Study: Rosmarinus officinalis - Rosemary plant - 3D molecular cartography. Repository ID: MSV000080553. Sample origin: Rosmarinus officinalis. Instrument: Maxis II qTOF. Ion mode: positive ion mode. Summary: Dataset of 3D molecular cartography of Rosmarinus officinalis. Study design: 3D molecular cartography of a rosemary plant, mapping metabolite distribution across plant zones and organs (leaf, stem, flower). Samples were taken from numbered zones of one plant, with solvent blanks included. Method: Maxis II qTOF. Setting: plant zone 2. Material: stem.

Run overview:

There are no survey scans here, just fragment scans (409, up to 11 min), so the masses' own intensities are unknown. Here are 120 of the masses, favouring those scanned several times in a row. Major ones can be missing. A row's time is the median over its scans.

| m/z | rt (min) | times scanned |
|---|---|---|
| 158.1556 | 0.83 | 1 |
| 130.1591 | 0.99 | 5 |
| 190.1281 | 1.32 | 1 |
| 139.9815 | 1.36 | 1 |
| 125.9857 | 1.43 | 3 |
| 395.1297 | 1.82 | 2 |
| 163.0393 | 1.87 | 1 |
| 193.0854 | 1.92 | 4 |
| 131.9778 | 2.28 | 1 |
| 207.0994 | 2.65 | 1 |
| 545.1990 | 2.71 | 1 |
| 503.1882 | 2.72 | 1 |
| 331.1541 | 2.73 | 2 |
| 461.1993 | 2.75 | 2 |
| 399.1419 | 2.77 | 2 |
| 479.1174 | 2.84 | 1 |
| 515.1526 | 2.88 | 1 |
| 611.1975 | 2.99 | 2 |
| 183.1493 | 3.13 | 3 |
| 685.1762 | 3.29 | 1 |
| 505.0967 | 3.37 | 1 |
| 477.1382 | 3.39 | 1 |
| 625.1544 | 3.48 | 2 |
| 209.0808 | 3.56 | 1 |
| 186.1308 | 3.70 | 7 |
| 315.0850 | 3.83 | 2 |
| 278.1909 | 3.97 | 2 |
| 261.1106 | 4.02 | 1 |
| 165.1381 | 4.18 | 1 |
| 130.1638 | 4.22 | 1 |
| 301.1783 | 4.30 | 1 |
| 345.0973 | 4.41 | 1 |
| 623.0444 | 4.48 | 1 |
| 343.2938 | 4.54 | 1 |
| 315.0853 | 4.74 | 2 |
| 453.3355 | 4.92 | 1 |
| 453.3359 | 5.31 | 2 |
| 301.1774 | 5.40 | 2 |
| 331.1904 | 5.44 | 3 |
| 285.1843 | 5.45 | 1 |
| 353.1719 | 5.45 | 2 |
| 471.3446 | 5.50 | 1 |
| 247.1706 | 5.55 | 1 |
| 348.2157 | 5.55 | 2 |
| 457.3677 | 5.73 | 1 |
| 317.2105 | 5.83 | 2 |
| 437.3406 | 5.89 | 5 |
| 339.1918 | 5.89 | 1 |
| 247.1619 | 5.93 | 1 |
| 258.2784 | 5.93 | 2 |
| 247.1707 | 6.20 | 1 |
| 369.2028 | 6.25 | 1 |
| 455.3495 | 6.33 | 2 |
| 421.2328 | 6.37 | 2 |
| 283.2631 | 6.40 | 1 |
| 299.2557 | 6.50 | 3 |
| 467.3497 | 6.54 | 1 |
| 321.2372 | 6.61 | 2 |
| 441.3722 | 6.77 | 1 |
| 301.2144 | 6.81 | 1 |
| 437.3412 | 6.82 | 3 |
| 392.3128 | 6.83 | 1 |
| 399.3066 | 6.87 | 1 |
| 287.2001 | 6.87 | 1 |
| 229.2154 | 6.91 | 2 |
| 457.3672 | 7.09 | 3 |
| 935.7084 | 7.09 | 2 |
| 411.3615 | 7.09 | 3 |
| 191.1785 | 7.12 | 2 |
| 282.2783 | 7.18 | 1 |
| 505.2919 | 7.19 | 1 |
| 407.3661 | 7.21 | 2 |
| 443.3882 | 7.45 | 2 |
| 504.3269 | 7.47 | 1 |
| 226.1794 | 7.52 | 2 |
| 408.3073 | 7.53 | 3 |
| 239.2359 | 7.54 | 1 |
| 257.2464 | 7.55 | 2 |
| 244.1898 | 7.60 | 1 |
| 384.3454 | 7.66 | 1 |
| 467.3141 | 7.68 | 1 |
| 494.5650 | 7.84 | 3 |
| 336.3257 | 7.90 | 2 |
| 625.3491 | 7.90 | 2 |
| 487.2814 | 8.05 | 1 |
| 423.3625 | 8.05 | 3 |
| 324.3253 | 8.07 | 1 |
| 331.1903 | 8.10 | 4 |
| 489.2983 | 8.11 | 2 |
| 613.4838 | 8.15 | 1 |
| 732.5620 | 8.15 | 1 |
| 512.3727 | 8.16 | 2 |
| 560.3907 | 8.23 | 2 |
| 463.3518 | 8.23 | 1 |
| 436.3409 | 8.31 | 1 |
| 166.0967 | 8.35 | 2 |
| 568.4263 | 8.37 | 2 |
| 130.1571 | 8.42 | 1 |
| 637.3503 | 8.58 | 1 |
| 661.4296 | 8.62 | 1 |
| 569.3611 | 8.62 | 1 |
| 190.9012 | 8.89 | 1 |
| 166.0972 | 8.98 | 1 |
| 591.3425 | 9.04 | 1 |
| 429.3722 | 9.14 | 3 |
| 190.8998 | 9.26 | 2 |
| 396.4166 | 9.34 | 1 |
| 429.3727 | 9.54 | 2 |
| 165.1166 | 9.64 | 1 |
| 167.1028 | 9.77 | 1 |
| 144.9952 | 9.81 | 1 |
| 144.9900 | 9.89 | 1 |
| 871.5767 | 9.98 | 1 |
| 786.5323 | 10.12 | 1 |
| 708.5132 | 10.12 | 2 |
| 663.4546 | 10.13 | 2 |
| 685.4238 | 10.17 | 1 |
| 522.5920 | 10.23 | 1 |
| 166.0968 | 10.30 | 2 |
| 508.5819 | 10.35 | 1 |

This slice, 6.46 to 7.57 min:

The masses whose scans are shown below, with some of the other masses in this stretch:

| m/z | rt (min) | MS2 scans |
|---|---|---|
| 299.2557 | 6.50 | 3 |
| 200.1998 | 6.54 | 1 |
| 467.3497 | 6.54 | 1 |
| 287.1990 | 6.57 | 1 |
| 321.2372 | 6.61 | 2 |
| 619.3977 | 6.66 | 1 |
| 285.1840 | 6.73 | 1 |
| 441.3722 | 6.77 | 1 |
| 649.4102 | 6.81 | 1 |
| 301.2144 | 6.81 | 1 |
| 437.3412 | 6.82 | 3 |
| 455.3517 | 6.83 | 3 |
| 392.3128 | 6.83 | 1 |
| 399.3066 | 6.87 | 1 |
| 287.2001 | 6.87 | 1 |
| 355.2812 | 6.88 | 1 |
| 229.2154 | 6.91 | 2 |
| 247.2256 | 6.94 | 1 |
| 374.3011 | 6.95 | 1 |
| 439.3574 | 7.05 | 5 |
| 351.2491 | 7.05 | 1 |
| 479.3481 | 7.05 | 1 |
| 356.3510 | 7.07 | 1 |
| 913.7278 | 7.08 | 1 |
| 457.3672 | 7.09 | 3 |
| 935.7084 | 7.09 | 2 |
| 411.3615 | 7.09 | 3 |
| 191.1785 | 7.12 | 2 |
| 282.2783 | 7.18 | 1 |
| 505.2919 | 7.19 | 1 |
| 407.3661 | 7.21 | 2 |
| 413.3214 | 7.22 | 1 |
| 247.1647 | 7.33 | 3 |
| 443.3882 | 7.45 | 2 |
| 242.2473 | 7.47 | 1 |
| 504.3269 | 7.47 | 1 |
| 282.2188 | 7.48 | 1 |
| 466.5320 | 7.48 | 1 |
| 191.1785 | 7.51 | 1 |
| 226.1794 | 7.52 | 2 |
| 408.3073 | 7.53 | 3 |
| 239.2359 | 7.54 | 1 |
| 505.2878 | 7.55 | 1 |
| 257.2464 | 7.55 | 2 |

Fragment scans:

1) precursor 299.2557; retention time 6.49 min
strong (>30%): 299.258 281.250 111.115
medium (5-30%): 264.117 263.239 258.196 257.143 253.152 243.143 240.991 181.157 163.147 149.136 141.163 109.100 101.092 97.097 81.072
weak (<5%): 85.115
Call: Ion formula C18H35O3+; adduct and structure open. This scan alone may not settle the call.

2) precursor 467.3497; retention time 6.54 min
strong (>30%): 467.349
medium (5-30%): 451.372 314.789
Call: Ion formula probably C29H48NaO3+. Another ion of the same compound would help confirm this.

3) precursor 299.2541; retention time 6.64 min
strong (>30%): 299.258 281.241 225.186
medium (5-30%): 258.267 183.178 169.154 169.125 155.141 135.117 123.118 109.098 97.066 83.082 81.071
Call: Small ions: 97.066 C6H9O+, 81.071 C6H9+.

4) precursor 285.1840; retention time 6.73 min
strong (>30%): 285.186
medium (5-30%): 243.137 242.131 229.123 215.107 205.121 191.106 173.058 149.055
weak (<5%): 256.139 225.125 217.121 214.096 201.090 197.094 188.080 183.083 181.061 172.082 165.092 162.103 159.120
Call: Ion formula C19H25O2+; adduct and structure open. Estimated probability 1.00.
Peaks: 285.186 = C19H25O2+ precursor | 243.137 = C16H19O2+ | 242.131 = C16H18O2+• | 229.123 = C15H17O2+ | 217.121 = C14H17O2+ | 215.107 = C14H15O2+ | 205.121 = C13H17O2+ | 201.090 = C13H13O2+ | 197.094 = C14H13O+ | 191.106 = C12H15O2+ | 173.058 = C11H9O2+ | 162.103 = C11H14O+•
Structure candidates for C19H24O2 [M+H]+, most likely first: 8% CC(C)C1=CC2=C(C(=O)C1=O)C1(C)CCCC(C)(C)C1=C2 | 4% CC(C)c1cc2c3c4c(oc3c1O)CCC(C)(C)C4CC2 | 88% something else

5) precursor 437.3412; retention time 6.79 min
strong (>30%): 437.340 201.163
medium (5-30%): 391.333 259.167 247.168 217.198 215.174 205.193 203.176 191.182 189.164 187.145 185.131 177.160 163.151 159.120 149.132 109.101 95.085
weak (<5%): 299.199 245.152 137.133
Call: Ion formula C30H45O2+; adduct and structure open. This scan alone may not settle the call. Estimated probability 0.98.
Peaks: 437.340 = C30H45O2+ precursor | 391.333 = C29H43+ | 299.199 = C20H27O2+ | 259.167 = C17H23O2+ | 247.168 = C16H23O2+ | 245.152 = C16H21O2+ | 201.163 = C15H21+ | 189.164 = C14H21+ | 149.132 = C11H17+ | 137.133 = C10H17+ | 109.101 = C8H13+ | 95.085 = C7H11+

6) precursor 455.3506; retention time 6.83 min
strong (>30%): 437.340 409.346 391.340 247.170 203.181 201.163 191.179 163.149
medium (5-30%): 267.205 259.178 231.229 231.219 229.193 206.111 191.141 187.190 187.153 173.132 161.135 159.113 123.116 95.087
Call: Ion formula C30H47O3+; adduct and structure open. Estimated probability 1.00. Likely class: Prenol lipids.
Peaks: 437.340 = C30H45O2+ | 409.346 = C29H45O+ | 247.170 = C16H23O2+ | 229.193 = C17H25+ | 203.181 = C15H23+ | 201.163 = C15H21+ | 191.179 = C14H23+ | 173.132 = C13H17+ | 163.149 = C12H19+ | 123.116 = C9H15+

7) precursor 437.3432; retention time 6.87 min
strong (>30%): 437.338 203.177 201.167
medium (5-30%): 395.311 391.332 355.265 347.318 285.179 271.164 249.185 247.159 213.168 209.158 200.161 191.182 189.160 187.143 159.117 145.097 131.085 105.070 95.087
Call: Ion formula probably C30H45O2+. Much of the strong signal is not assigned to this ion.

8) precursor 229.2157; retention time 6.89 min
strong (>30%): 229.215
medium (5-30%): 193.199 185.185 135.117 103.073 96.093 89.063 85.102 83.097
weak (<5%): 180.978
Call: Likely formula C14H28O2 ([M+H]+, ion C14H29O2+).

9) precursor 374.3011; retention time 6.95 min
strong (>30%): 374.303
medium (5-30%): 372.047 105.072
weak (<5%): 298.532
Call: Ion formula probably C22H41NNaO2+. Another ion of the same compound would help confirm this.

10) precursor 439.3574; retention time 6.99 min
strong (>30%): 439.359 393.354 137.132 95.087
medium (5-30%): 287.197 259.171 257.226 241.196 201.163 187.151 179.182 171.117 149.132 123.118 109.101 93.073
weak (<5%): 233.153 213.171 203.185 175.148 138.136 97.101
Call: Ion formula C30H47O2+; adduct and structure open.

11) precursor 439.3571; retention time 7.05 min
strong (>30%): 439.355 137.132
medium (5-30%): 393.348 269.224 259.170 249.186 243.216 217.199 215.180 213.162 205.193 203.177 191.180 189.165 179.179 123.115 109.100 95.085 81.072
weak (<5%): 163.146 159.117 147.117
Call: Ion formula C30H47O2+; adduct and structure open. Estimated probability 1.00.
Peaks: 439.355 = C30H47O2+ precursor | 393.348 = C29H45+ | 269.224 = C20H29+ | 259.170 = C17H23O2+ | 249.186 = C16H25O2+ | 215.180 = C16H23+ | 213.162 = C16H21+ | 191.180 = C14H23+ | 179.179 = C13H23+ | 159.117 = C12H15+ | 147.117 = C11H15+ | 137.132 = C10H17+ | 109.100 = C8H13+ | 95.085 = C7H11+

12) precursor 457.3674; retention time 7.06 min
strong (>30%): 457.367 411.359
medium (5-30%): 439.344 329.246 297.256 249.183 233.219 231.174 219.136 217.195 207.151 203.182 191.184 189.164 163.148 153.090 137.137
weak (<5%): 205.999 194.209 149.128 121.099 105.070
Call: Ion formula C30H49O3+; adduct and structure open. Estimated probability 1.00. Likely class: Prenol lipids.
Peaks: 457.367 = C30H49O3+ precursor | 411.359 = C29H47O+ | 329.246 = C22H33O2+ | 297.256 = C22H33+ | 249.183 = C16H25O2+ | 231.174 = C16H23O+ | 219.136 = C14H19O2+ | 217.195 = C16H25+ | 189.164 = C14H21+ | 163.148 = C12H19+ | 153.090 = C9H13O2+ | 105.070 = C8H9+
Structure candidates for C30H48O3 [M+H]+, most likely first: 25% Betulinic Acid, C=C(C)C1CCC2(C(=O)O)CCC3(C)C(CCC4C5(C)CCC(O)C(C)(C)C5CCC43C)C12 | 6% Ursolic acid, CC1CCC2(C(=O)O)CCC3(C)C(=CCC4C5(C)CCC(O)C(C)(C)C5CCC43C)C2C1C | 3% Oleanolic acid, CC1(C)CCC2(C(=O)O)CCC3(C)C(=CCC4C5(C)CCC(O)C(C)(C)C5CCC43C)C2C1 | 66% something else

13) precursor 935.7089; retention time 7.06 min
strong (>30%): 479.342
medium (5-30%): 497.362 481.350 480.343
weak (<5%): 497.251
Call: Ion formula probably C60H96NaO6+. Much of the strong signal is not assigned to this ion.

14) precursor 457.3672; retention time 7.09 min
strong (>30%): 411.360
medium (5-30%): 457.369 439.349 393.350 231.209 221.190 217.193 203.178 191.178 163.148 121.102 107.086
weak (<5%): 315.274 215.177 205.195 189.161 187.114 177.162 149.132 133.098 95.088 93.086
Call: Likely formula C30H48O3 ([M+H]+, ion C30H49O3+). Estimated probability 0.96. Likely class: Prenol lipids.
Peaks: 457.369 = C30H49O3+ precursor | 411.360 = C29H47O+ | 393.350 = C29H45+ | 231.209 = C17H27+ | 221.190 = C15H25O+ | 217.193 = C16H25+ | 203.178 = C15H23+ | 191.178 = C14H23+ | 163.148 = C12H19+ | 121.102 = C9H13+ | 107.086 = C8H11+
Structure candidates for C30H48O3 [M+H]+, most likely first: 26% Oleanolic acid, CC1(C)CCC2(C(=O)O)CCC3(C)C(=CCC4C5(C)CCC(O)C(C)(C)C5CCC43C)C2C1 | 12% Ursolic acid, CC1CCC2(C(=O)O)CCC3(C)C(=CCC4C5(C)CCC(O)C(C)(C)C5CCC43C)C2C1C | 10% Betulinic Acid, C=C(C)C1CCC2(C(=O)O)CCC3(C)C(CCC4C5(C)CCC(O)C(C)(C)C5CCC43C)C12 | 7% 28-oxoallobetulin, CC1(C)CCC23CCC4(C)C(CCC5C6(C)CCC(O)C(C)(C)C6CCC54C)C2C1OC3=O | 5% CC1C(=O)CCC2C1(C)CCC1C2(C)CCC2(C)C3CC(C)(C)CCC3(C(=O)O)CCC12C | 40% something else

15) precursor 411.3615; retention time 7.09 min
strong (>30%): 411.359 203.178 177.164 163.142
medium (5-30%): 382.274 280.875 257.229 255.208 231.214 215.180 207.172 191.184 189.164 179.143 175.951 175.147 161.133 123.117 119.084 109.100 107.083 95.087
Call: Ion formula C29H47O+; adduct and structure open. May be an in-source fragment. Estimated probability 0.94.
Peaks: 411.359 = C29H47O+ precursor | 255.208 = C19H27+ | 215.180 = C16H23+ | 203.178 = C15H23+ | 189.164 = C14H21+ | 179.143 = C12H19O+ | 177.164 = C13H21+ | 175.147 = C13H19+ | 161.133 = C12H17+ | 123.117 = C9H15+ | 119.084 = C9H11+ | 109.100 = C8H13+

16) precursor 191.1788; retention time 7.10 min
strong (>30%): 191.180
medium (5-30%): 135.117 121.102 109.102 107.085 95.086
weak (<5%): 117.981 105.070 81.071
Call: Ion formula C14H23+; adduct and structure open. Estimated probability 1.00.
Peaks: 191.180 = C14H23+ precursor | 135.117 = C10H15+ | 107.085 = C8H11+ | 105.070 = C8H9+ | 95.086 = C7H11+ | 81.071 = C6H9+

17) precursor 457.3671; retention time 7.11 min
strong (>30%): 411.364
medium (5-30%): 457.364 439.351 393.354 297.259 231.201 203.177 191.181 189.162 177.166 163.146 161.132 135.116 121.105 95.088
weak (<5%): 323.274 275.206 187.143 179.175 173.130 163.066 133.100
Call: Ion formula C30H49O3+; adduct and structure open. This scan alone may not settle the call. Estimated probability 0.98.
Peaks: 457.364 = C30H49O3+ precursor | 411.364 = C29H47O+ | 297.259 = C22H33+ | 161.132 = C12H17+ | 135.116 = C10H15+
Structure candidates for C30H48O3 [M+H]+, most likely first: 13% Betulinic Acid, C=C(C)C1CCC2(C(=O)O)CCC3(C)C(CCC4C5(C)CCC(O)C(C)(C)C5CCC43C)C12 | 3% Ursolic acid, CC1CCC2(C(=O)O)CCC3(C)C(=CCC4C5(C)CCC(O)C(C)(C)C5CCC43C)C2C1C | 84% something else

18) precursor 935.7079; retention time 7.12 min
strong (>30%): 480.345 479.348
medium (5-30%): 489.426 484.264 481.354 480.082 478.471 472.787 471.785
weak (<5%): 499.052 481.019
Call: Appears at about the same time as scan 14, and together they fit one molecule, C30H48O3, as [M+H]+ there and [2M+Na]+ here. So this ion is probably C60H96NaO6+.
Peaks: 481.354 = C28H49O6+ | 480.345 = C28H48O6+•

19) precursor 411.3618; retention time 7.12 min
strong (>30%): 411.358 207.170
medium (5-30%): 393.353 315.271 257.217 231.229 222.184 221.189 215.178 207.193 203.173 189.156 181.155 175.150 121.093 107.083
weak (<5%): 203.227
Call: Ion formula C29H47O+; adduct and structure open. This scan alone may not settle the call. Much of the strong signal is not assigned to this ion.

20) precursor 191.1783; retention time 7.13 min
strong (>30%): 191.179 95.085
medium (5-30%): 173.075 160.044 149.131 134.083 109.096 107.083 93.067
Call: Ion formula probably C14H23+.

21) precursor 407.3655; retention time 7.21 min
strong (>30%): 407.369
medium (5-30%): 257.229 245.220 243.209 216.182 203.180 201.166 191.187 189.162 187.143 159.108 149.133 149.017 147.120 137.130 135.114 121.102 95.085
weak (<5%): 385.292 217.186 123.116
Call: Ion formula probably C30H47+. This scan alone may not settle the call.

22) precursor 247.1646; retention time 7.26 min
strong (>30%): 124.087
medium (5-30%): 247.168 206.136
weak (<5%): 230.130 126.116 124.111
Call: Ion formula probably C12H19N6+. This scan alone may not settle the call. Estimated probability 0.82.
Peaks: 247.168 = C12H19N6+ precursor | 124.111 = C8H14N+ | 124.087 = C6H10N3+

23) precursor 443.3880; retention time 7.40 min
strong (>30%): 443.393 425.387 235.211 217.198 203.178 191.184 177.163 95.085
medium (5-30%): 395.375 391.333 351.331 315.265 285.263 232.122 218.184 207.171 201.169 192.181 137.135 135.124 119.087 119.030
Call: Small ions: 95.085 C7H11+.

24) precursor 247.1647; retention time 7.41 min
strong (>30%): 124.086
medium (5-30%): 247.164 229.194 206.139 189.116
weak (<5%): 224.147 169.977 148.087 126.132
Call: Ion formula probably C12H19N6+. This scan alone may not settle the call. Estimated probability 0.71.
Peaks: 247.164 = C12H19N6+ precursor | 206.139 = C10H16N5+ | 124.086 = C6H10N3+

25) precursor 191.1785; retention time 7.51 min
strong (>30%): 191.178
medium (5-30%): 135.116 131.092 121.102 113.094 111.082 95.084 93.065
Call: Ion formula C14H23+; adduct and structure open. Estimated probability 0.96.
Peaks: 191.178 = C14H23+ precursor | 135.116 = C10H15+ | 121.102 = C9H13+ | 95.084 = C7H11+

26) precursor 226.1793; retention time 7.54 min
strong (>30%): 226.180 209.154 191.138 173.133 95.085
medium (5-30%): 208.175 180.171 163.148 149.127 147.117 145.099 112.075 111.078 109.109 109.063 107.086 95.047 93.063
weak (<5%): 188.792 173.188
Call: Ion formula C13H24NO2+; adduct and structure open. This scan alone may not settle the call. Estimated probability 0.97.
Peaks: 226.180 = C13H24NO2+ precursor | 209.154 = C13H21O2+ | 173.133 = C13H17+ | 163.148 = C12H19+ | 147.117 = C11H15+ | 112.075 = C6H10NO+ | 107.086 = C8H11+ | 95.085 = C7H11+

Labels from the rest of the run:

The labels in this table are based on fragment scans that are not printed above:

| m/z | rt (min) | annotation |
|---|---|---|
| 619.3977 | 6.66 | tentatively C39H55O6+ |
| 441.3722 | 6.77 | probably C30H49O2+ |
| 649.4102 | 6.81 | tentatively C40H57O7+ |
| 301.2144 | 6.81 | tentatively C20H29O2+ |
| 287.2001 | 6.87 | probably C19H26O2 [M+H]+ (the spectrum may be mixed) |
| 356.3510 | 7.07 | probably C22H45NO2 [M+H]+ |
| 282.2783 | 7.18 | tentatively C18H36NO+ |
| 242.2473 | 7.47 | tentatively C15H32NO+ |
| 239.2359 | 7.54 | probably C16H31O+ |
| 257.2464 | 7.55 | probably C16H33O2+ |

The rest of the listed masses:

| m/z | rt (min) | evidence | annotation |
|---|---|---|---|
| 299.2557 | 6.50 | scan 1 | probably C18H35O3+ |
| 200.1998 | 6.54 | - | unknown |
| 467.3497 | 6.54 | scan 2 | tentatively C29H48NaO3+ |
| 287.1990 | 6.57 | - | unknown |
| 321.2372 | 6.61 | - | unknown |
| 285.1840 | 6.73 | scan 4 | C19H25O2+ |
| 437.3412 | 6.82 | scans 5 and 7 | probably C30H45O2+ |
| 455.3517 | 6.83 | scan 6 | C30H47O3+ |
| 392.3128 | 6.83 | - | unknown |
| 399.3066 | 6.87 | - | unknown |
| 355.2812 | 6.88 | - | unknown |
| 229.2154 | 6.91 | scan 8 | probably C14H28O2 [M+H]+ |
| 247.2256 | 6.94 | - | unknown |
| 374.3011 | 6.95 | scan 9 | tentatively C22H41NNaO2+ |
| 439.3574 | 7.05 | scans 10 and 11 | probably C30H47O2+ |
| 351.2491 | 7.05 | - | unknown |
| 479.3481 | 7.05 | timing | probably [M+Na]+ of the molecule that gives 457.3672 (C30H48O3) |
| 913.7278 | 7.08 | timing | probably [2M+H]+ of the molecule that gives 457.3672 (C30H48O3) |
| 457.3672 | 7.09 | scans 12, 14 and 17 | probably C30H48O3 [M+H]+ |
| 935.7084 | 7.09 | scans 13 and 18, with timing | probably [2M+Na]+ of the molecule that gives 457.3672 (C30H48O3) |
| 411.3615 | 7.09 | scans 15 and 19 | C29H47O+ |
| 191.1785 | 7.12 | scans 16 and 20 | C14H23+ |
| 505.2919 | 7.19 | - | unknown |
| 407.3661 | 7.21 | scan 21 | tentatively C30H47+ |
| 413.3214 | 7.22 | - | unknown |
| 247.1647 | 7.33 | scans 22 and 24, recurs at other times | tentatively C12H19N6+ (perhaps background, or a peak's tail) |
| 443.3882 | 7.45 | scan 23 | unknown |
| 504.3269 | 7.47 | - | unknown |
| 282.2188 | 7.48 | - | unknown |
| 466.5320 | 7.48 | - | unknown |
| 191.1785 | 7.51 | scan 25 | C14H23+ |
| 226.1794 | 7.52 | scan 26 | probably C13H24NO2+ |
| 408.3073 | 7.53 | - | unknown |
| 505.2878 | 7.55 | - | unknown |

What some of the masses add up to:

- At 7.09 min, 4 masses probably come from one molecule, C30H48O3: 457.3672 [M+H]+, 479.3481 [M+Na]+, 913.7278 [2M+H]+ and 935.7084 [2M+Na]+.